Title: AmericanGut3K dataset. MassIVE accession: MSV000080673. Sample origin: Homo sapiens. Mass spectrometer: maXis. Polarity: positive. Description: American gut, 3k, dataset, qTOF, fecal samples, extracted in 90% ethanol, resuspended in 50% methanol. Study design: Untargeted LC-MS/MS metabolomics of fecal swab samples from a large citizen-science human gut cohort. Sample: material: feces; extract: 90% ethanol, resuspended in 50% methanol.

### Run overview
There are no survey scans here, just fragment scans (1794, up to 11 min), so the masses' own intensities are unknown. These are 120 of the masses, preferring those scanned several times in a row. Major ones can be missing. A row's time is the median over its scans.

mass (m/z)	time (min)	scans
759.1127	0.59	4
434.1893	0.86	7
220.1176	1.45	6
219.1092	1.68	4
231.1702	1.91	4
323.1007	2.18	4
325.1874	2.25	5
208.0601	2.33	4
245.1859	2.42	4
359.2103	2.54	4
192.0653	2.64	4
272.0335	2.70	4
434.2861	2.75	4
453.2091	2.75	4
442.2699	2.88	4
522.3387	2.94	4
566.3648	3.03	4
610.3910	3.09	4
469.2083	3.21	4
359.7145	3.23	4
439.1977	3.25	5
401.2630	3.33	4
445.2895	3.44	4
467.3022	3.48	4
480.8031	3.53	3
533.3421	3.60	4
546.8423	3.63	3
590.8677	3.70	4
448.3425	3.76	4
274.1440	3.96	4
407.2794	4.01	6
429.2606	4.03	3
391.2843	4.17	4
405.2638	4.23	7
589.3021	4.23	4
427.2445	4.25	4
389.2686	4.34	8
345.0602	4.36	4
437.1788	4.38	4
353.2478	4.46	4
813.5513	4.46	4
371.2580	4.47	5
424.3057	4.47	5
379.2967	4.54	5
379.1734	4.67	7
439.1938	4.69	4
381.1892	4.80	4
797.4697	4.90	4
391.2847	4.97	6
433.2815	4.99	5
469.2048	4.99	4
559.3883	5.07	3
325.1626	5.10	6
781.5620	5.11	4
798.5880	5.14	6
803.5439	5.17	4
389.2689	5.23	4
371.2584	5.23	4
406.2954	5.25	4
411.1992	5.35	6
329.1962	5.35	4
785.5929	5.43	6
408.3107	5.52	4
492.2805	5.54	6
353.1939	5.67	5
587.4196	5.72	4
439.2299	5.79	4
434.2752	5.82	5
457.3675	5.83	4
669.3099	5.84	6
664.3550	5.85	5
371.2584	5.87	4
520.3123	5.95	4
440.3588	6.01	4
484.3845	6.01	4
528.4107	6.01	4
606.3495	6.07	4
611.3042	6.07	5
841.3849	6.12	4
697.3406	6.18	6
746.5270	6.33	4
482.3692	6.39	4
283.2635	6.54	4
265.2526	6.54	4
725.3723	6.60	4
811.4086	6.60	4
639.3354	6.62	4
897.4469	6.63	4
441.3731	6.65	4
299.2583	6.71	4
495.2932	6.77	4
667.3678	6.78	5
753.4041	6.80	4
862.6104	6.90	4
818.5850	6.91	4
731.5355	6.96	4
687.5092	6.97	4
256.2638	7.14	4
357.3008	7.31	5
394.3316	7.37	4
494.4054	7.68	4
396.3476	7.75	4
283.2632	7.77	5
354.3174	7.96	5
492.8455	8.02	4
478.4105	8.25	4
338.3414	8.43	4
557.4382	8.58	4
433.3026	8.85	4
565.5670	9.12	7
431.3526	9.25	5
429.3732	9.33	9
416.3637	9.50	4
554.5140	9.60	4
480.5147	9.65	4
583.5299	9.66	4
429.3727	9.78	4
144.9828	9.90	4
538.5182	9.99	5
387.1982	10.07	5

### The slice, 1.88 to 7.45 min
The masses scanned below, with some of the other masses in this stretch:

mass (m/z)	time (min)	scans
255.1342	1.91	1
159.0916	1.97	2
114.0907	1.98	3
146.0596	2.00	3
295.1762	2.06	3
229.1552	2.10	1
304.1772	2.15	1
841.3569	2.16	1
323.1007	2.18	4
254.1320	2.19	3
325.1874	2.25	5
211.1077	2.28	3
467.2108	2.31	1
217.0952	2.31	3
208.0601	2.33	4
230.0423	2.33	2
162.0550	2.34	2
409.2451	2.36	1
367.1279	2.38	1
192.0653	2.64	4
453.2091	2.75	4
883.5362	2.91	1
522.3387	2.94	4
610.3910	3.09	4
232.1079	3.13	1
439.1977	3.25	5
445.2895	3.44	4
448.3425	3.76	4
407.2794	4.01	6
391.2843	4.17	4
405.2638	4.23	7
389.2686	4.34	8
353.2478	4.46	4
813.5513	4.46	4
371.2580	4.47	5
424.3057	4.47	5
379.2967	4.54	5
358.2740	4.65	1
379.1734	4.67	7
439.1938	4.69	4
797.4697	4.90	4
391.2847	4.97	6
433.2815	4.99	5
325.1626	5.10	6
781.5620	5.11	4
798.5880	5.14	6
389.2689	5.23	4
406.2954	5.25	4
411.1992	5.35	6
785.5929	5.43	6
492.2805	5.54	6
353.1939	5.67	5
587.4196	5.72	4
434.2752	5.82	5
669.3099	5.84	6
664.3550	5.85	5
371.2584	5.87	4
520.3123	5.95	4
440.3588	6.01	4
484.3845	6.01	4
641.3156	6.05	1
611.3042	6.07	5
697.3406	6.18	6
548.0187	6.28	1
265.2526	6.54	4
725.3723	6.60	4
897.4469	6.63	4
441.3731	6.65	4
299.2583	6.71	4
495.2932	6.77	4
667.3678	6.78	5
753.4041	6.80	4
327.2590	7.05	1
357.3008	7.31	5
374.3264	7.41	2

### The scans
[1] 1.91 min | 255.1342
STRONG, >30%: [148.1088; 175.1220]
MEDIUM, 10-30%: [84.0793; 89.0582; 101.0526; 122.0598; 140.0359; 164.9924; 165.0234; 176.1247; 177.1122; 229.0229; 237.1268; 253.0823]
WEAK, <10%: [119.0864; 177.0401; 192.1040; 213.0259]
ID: Likely pyrraline, NC(CCCCn1c(C=O)ccc1CO)C(=O)O (C12H18N2O4, [M+H]+). Class: Carboxylic acids and derivatives.
Candidates for C12H18N2O4 [M+H]+, with the chance of each:
79% pyrraline, NC(CCCCn1c(C=O)ccc1CO)C(=O)O
21% not listed
Fragment ions:
177.1122: C8H17O4+
175.1220: C11H15N2+
122.0598: C7H8NO+

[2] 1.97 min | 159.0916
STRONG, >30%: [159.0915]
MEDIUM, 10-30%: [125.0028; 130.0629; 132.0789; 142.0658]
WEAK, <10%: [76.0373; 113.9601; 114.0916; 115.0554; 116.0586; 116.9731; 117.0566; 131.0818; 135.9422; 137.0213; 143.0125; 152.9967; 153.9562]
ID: Ion formula probably C10H11N2+.

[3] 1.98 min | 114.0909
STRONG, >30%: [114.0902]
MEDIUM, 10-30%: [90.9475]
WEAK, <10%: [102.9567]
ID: Composition C6H12NO+; not identified further. A better scan would help confirm this.

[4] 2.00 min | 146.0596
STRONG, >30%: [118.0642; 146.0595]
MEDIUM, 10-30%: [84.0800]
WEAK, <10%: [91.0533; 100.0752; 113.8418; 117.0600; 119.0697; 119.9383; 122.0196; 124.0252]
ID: Composition C9H8NO+; not identified further. A better scan would help confirm this.
Fragment ions:
146.0595: C9H8NO+ precursor
118.0642: C8H8N+
91.0533: C7H7+

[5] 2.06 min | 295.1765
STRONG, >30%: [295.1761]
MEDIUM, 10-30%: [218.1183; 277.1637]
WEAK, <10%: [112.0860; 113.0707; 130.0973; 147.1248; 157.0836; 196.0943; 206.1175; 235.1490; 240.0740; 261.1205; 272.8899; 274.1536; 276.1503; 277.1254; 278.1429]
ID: Ion formula probably C14H23N4O3+.

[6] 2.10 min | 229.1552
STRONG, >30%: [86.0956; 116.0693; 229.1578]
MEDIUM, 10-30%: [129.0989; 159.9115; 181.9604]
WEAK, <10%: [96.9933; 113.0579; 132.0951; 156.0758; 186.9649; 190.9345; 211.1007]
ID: C11H21N2O3+; most likely C11H20N2O3 as [M+H]+. No structure assigned. Class: Carboxylic acids and derivatives. A better scan would help confirm this.
Fragment ions:
116.0693: C5H10NO2+
86.0956: C5H12N+

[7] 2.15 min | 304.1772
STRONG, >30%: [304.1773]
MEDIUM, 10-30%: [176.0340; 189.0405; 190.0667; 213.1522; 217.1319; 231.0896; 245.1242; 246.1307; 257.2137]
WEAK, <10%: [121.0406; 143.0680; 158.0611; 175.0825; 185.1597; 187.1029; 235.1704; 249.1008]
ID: Formula: undetermined. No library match.

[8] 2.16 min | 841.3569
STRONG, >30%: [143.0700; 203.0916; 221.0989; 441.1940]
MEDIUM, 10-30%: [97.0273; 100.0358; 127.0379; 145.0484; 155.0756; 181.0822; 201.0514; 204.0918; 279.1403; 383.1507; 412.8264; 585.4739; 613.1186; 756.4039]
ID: Ion formula probably C33H61O24+. A better scan would help confirm this.

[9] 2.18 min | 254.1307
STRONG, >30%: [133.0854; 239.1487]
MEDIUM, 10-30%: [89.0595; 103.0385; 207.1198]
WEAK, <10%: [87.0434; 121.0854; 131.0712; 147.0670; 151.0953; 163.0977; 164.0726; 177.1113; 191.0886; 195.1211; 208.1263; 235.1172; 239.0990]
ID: Formula: undetermined. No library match.

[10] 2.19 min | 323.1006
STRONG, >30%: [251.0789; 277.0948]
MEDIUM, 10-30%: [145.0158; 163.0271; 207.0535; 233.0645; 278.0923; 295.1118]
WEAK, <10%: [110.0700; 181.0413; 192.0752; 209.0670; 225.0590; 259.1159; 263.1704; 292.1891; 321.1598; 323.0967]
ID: [M+H]+ of C11H19N2O7P; best candidate, uncertain: CC(C)(C)c1onc(OCP(=O)(O)O)c1CC(N)C(=O)O. A better scan would help confirm this.
Candidates for C11H19N2O7P [M+H]+, with the chance of each:
66% CC(C)(C)c1onc(OCP(=O)(O)O)c1CC(N)C(=O)O
34% not listed
Fragment ions:
323.0967: C11H20N2O7P+ precursor
277.0948: C10H18N2O5P+
251.0789: C8H16N2O5P+
209.0670: C6H14N2O4P+
163.0271: C4H8N2O3P+

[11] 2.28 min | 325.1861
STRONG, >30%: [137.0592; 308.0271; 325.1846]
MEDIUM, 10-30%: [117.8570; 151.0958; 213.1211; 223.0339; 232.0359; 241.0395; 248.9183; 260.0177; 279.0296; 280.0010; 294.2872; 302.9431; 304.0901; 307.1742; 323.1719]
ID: Neutral losses: H2O to 307.1742. Small ions: 151.0958 C6H15O4+. Formula: undetermined. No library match.

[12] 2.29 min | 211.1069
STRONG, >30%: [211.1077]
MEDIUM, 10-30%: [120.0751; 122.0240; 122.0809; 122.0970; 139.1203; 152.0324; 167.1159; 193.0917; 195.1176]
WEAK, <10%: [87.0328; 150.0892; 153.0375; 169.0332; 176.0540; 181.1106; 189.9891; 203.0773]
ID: Composition C10H15N2O3+; not identified further. A better scan would help confirm this.

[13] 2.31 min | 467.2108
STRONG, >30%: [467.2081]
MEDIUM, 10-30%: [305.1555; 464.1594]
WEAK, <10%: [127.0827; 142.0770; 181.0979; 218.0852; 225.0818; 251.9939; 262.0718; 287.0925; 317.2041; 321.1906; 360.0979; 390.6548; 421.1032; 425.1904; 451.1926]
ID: Ion formula probably C18H36NaO12+. A better scan would help confirm this.

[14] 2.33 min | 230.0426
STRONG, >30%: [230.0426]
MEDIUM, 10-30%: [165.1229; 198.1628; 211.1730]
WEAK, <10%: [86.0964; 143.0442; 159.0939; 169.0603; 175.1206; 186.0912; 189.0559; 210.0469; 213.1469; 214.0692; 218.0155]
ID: Composition C10H9NNaO4+; not identified further. This ion alone may not settle the call.

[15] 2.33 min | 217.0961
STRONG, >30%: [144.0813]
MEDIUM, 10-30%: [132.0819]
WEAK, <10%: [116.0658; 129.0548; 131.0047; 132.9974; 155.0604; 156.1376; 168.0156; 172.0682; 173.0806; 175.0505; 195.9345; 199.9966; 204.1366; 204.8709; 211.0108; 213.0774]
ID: Small ions: 173.0806 C8H13O4+. Formula: undetermined. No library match.

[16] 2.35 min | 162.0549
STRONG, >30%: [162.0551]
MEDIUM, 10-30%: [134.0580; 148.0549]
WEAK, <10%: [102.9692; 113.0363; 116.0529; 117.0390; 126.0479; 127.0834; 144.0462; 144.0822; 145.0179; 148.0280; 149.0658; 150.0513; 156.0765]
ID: Composition C9H8NO2+; not identified further. Possibly formed in the source.

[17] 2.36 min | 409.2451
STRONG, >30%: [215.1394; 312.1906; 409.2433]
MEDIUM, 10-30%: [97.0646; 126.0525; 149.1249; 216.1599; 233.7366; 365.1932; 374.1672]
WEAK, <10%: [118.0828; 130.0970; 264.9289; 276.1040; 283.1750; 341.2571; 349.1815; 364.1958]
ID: Small ions: 130.0970 C5H12N3O+, 97.0646 C6H9O+. Formula: undetermined. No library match.

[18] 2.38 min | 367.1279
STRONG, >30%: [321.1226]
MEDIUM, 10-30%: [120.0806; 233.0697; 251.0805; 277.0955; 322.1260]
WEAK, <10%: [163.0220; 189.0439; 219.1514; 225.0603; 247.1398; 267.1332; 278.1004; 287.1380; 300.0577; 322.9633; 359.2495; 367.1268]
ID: Ion formula probably C20H19N2O5+. A better scan would help confirm this.
Fragment ions:
367.1268: C20H19N2O5+ precursor
321.1226: C19H17N2O3+
277.0955: C17H13N2O2+
251.0805: C15H11N2O2+
233.0697: C15H9N2O+
120.0806: C8H10N+

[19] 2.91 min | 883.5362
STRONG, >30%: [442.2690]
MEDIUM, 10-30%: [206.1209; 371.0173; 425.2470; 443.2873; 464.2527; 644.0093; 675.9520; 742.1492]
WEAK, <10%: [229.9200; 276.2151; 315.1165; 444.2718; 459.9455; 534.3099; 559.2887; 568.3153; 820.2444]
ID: Ion formula probably C50H71N6O8+. This ion alone may not settle the call.
Fragment ions:
568.3153: C35H42N3O4+
559.2887: C32H39N4O5+
534.3099: C35H40N3O2+
464.2527: C27H34N3O4+
442.2690: C25H36N3O4+
425.2470: C30H33O2+
276.2151: C14H30NO4+

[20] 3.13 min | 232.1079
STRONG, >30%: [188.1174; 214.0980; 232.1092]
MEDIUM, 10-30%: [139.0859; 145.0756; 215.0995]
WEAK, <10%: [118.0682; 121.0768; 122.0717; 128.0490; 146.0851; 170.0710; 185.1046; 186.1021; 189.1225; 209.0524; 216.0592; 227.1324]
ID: Neutral losses: CO2 to 188.1174. Small ions: 170.0710 C10H8N3+, 145.0756 C9H9N2+, 139.0859 C7H11N2O+, 128.0490 C9H6N+. Formula: undetermined. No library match.

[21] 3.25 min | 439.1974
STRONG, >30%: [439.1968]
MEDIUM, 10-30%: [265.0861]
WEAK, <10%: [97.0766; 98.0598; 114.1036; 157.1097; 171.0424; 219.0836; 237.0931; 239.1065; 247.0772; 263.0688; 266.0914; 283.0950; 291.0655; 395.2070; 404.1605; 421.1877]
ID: Ion formula probably C23H27N4O5+.

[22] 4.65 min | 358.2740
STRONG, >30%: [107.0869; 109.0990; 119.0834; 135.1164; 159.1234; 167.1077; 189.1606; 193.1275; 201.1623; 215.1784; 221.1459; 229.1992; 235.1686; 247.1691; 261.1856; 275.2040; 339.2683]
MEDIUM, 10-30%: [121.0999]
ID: Composition C23H36NO2+; not identified further.

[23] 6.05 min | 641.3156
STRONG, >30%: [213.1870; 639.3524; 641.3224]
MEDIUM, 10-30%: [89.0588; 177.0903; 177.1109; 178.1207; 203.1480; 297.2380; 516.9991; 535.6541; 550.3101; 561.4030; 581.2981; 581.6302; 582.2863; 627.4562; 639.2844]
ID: Formula: undetermined. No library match.

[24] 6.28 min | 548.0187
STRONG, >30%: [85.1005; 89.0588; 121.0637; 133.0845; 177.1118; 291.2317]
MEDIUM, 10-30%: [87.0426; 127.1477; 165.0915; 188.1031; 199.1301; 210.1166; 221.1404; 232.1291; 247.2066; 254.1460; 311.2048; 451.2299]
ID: Small ions: 127.1477 C9H19+, 85.1005 C6H13+. Formula: undetermined. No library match.

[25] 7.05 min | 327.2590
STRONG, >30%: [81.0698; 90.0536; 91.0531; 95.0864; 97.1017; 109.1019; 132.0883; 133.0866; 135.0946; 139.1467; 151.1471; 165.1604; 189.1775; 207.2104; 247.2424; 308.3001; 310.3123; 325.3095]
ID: Small ions: 81.0698 C6H9+. Formula: undetermined. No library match.

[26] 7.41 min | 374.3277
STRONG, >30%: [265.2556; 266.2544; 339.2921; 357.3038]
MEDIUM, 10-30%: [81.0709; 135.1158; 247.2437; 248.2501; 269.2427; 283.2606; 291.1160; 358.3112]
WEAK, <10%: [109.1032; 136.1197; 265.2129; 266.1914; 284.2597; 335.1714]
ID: Composition C21H44NO4+; not identified further. A better scan would help confirm this.

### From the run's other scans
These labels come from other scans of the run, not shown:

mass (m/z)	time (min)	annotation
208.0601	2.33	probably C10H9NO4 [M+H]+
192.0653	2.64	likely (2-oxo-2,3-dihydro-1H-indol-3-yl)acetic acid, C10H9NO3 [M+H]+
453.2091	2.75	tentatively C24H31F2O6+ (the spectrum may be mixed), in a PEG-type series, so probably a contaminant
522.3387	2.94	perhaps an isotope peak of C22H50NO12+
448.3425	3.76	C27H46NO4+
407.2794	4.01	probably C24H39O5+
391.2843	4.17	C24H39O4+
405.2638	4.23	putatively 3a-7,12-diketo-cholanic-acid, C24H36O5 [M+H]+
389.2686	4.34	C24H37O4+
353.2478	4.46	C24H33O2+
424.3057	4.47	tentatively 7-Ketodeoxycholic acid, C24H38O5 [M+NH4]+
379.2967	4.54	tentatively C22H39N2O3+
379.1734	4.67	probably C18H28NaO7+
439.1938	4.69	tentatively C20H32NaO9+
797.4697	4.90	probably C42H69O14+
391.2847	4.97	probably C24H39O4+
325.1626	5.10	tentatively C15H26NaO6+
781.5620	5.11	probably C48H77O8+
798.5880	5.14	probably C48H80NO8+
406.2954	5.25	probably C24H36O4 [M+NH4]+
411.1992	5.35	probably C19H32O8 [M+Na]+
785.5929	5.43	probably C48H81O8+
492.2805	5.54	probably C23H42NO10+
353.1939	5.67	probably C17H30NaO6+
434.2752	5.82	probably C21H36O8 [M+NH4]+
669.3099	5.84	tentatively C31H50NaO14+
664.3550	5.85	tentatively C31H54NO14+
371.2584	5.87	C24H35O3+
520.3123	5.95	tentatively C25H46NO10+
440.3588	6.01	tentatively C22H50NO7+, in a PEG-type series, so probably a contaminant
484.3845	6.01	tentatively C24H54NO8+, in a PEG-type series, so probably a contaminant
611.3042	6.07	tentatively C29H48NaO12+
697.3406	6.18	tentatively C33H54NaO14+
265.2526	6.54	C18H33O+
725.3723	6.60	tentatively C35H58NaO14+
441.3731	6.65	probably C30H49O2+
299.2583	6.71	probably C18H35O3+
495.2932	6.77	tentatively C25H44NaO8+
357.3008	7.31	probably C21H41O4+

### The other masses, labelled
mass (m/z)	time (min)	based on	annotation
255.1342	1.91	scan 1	likely pyrraline, C12H18N2O4 [M+H]+
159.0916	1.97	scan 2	tentatively C10H11N2+
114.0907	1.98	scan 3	probably C6H12NO+
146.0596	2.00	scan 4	probably C9H8NO+
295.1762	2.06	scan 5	tentatively C14H23N4O3+
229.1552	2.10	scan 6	probably C11H20N2O3 [M+H]+
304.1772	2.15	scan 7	not assigned
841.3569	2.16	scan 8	tentatively C33H61O24+
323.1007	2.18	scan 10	tentatively CC(C)(C)c1onc(OCP(=O)(O)O)c1CC(N)C(=O)O, C11H19N2O7P [M+H]+
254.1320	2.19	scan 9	not assigned
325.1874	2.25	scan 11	not assigned
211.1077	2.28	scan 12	probably C10H15N2O3+
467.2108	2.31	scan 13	tentatively C18H36NaO12+
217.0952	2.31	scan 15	not assigned
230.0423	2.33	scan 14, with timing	probably [M+Na]+ of the molecule that gives 208.0601 (C10H9NO4)
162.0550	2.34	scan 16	probably C9H8NO2+
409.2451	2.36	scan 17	not assigned
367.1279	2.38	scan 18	tentatively C20H19N2O5+
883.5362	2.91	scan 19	tentatively C50H71N6O8+
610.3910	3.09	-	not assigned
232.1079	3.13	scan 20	not assigned
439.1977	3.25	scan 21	tentatively C23H27N4O5+
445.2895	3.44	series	probably an ethoxylated polymer, one of a series with steps of C2H4O
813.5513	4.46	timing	probably [2M+H]+ of the molecule that gives 424.3057 (tentatively 7-Ketodeoxycholic acid)
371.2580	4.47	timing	probably [M+H-2H2O]+ of the molecule that gives 424.3057 (tentatively 7-Ketodeoxycholic acid)
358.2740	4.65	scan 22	probably C23H36NO2+
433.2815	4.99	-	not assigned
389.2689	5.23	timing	probably [M+H]+ of the molecule that gives 406.2954 (C24H36O4)
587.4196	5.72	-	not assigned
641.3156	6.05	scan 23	not assigned
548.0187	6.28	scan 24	not assigned
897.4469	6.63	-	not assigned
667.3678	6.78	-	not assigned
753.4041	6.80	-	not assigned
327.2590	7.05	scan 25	not assigned
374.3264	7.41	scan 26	probably C21H44NO4+

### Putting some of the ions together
- At 2.33 min, 2 masses probably come from one molecule, C10H9NO4: 208.0601 [M+H]+ and 230.0423 [M+Na]+.
- At 4.47 min, 3 masses probably come from one molecule, tentatively 7-Ketodeoxycholic acid (C24H38O5): 424.3057 [M+NH4]+, 371.2580 [M+H-2H2O]+ and 813.5513 [2M+H]+.
- At 5.25 min, 2 masses probably come from one molecule, C24H36O4: 406.2954 [M+NH4]+ and 389.2689 [M+H]+.